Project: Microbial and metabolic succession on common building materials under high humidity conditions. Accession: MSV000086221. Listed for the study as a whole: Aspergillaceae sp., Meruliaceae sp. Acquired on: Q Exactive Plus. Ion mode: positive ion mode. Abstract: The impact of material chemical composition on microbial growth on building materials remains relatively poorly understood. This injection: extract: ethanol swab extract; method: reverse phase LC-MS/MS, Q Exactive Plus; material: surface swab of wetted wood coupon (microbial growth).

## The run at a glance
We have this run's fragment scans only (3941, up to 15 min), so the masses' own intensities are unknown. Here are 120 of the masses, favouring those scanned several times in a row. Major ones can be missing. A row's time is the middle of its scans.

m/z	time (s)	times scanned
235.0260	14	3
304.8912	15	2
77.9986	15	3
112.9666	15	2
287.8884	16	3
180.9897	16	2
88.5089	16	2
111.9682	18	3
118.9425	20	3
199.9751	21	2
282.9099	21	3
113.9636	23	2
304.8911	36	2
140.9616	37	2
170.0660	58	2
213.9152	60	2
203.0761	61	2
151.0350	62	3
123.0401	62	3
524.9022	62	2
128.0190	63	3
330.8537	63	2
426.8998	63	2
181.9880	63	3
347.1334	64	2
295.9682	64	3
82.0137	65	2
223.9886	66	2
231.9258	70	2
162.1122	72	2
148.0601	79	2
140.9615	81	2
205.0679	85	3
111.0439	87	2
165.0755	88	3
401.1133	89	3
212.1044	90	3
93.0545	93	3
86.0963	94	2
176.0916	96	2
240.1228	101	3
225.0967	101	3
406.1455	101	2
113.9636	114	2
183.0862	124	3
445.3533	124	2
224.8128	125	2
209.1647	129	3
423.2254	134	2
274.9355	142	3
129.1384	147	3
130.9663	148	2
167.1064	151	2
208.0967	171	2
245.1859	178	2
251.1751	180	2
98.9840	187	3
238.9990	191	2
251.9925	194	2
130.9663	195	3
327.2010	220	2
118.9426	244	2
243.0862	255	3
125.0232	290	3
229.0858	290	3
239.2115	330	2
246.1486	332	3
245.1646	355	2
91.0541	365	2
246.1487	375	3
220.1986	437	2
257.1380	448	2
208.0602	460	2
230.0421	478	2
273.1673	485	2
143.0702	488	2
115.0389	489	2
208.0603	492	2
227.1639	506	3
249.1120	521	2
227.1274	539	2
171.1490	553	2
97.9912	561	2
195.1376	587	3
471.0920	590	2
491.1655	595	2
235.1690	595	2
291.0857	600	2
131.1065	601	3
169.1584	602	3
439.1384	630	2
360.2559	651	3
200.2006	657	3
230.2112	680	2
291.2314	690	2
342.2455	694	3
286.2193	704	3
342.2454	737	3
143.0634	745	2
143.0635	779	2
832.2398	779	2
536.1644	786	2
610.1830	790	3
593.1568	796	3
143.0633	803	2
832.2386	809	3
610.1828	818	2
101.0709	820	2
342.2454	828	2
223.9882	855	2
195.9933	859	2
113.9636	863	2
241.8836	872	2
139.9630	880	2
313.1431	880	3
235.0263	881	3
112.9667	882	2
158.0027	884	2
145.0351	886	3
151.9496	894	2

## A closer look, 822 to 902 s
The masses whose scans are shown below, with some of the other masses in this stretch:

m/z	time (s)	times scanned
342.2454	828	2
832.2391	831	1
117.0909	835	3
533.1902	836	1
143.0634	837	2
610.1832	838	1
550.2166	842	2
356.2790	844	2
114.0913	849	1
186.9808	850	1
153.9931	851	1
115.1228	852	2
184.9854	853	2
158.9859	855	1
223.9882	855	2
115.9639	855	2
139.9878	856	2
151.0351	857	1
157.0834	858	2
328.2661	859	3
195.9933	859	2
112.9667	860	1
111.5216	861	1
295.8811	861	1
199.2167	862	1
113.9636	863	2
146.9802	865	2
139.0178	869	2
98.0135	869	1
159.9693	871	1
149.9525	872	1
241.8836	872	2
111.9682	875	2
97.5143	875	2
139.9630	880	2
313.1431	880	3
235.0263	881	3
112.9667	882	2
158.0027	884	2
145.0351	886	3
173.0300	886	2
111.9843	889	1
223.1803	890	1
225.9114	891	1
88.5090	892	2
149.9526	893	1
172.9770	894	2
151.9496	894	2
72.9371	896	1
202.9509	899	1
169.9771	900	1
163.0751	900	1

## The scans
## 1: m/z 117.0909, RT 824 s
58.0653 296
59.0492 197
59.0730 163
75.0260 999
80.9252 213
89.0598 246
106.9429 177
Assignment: Neutral losses: C2H4 to 89.0598. Ion C6H13O2+, likely [M+H]+ of C6H12O2; structure open.

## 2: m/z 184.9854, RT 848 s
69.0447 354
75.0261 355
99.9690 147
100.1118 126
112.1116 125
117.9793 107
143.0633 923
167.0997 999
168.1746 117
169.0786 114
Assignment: Likely inorganic or metal-containing ion. This scan alone may not settle the call.

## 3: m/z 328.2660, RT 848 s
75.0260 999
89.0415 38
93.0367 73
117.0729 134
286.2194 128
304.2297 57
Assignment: Neutral losses: C3H6 to 286.2194. Tentative formulas, best first: C19H38NOS+, score 0.90. If right, neutral C19H37NOS, [M+H]+.

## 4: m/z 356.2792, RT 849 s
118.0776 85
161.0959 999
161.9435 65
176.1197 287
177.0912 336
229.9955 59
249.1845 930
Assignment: [M+NH4]+ of C20H34O4; best candidate, uncertain: 1,4-bis(2-tert-butylperoxypropan-2-yl)benzene, CC(C)(C)OOC(C)(C)c1ccc(C(C)(C)OOC(C)(C)C)cc1.
Chance of each structure for C20H34O4 [M+NH4]+:
1,4-bis(2-tert-butylperoxypropan-2-yl)benzene, CC(C)(C)OOC(C)(C)c1ccc(C(C)(C)OOC(C)(C)C)cc1: 0.56
something else: 0.44

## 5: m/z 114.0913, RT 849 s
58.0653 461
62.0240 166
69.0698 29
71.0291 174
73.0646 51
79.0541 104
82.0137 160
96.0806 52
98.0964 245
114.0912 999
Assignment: Neutral losses: H2O to 96.0806, H2O + NH3 to 79.0541. Ion C6H12NO+, likely [M+H]+ of C6H11NO; structure open.

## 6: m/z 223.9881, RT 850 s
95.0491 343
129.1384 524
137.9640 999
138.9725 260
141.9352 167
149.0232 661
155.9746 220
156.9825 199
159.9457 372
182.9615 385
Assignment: Likely inorganic or metal-containing ion.

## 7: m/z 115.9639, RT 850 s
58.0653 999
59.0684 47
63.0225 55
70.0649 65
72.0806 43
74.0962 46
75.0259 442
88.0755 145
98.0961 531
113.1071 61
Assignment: Not annotated.

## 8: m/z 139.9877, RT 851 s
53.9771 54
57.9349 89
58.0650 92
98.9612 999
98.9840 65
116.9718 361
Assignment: Likely inorganic or metal-containing ion.

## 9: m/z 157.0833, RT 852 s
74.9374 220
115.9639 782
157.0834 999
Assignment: The ion is C6H14NaO3+. Another ion of the same compound would help confirm this. Much of the strong signal is not assigned to this ion.

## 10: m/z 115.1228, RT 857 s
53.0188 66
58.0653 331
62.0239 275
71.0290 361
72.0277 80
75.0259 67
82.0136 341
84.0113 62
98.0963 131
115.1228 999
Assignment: Neutral losses: NH3 to 98.0963. The ion is C6H15N2+.

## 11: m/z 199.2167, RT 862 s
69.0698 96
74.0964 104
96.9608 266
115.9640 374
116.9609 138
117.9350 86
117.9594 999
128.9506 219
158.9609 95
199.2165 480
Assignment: Tentative composition C12H27N2+. The call may need more than this one scan. Much of the strong signal is not assigned to this ion.

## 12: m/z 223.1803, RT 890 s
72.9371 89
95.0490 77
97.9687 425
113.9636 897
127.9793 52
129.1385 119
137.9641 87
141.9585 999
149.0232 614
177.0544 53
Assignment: Tentative composition C13H23N2O+. The call may need more than this one scan. Much of the strong signal is not assigned to this ion.

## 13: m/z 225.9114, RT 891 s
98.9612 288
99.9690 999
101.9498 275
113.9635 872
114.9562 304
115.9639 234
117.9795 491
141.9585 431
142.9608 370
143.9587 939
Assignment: Likely inorganic or metal-containing ion.

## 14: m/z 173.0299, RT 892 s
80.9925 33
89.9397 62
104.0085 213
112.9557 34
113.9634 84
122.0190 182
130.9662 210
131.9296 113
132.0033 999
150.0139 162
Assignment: Tentative formulas, best first: C4H5N4O4+, score 0.24.

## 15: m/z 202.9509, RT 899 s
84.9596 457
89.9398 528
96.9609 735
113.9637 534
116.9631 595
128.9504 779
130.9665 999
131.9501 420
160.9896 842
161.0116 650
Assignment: Likely inorganic or metal-containing ion.

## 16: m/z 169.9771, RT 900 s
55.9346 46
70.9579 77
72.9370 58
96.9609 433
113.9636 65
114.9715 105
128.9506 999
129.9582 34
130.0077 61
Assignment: Probably not a sample metabolite as such: iron adduct ion, FeC4H6N2O2+.

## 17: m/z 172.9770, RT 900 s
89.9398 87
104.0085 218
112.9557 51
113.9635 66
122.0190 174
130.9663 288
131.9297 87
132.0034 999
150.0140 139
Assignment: Likely inorganic or metal-containing ion.

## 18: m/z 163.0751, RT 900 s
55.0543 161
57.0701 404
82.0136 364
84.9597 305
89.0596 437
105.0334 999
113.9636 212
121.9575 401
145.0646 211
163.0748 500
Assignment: Neutral losses: H2O to 145.0646. Ion C10H11O2+, likely [M+H]+ of C10H10O2; structure open.

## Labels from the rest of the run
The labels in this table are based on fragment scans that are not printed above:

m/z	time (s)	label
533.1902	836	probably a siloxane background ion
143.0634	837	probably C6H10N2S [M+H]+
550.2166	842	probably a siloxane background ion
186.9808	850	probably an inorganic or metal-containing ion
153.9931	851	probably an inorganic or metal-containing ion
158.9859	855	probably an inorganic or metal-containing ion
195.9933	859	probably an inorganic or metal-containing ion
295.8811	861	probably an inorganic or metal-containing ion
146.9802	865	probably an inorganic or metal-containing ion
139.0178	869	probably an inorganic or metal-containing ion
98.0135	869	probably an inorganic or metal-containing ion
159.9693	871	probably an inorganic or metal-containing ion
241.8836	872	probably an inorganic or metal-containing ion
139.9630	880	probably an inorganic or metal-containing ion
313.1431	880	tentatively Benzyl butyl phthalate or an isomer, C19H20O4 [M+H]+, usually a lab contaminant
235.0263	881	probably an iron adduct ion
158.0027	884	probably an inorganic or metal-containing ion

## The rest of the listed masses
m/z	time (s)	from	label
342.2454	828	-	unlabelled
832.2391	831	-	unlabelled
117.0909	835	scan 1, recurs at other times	probably C6H12O2 [M+H]+ (perhaps background, or a peak's tail)
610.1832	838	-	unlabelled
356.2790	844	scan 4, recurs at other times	tentatively 1,4-bis(2-tert-butylperoxypropan-2-yl)benzene, C20H34O4 [M+NH4]+, usually a lab contaminant (perhaps background, or a peak's tail)
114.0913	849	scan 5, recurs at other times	probably C6H11NO [M+H]+ (perhaps background, or a peak's tail)
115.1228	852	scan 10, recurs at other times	probably C6H15N2+ (perhaps background, or a peak's tail)
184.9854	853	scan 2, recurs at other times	probably an inorganic or metal-containing ion (perhaps background, or a peak's tail)
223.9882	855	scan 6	probably an inorganic or metal-containing ion
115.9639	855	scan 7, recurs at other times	unlabelled (perhaps background, or a peak's tail)
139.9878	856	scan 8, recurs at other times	probably an inorganic or metal-containing ion (perhaps background, or a peak's tail)
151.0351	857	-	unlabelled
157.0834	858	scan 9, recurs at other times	probably C6H14NaO3+ (the spectrum may be mixed) (perhaps background, or a peak's tail)
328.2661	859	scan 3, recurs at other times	unlabelled (perhaps background, or a peak's tail)
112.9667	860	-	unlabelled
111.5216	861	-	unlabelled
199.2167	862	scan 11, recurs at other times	tentatively C12H27N2+ (the spectrum may be mixed) (perhaps background, or a peak's tail)
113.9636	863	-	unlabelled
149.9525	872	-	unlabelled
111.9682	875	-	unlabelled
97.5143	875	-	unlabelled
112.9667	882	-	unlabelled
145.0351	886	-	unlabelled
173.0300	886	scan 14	unlabelled
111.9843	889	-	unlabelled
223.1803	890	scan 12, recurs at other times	tentatively C13H23N2O+ (the spectrum may be mixed) (perhaps background, or a peak's tail)
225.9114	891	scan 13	probably an inorganic or metal-containing ion
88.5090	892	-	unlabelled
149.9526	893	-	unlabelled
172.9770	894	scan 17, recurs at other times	probably an inorganic or metal-containing ion (perhaps background, or a peak's tail)
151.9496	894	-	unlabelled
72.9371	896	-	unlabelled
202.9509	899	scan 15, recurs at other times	probably an inorganic or metal-containing ion (perhaps background, or a peak's tail)
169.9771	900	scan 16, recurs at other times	probably an iron adduct ion (perhaps background, or a peak's tail)
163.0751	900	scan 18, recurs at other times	probably C10H10O2 [M+H]+ (perhaps background, or a peak's tail)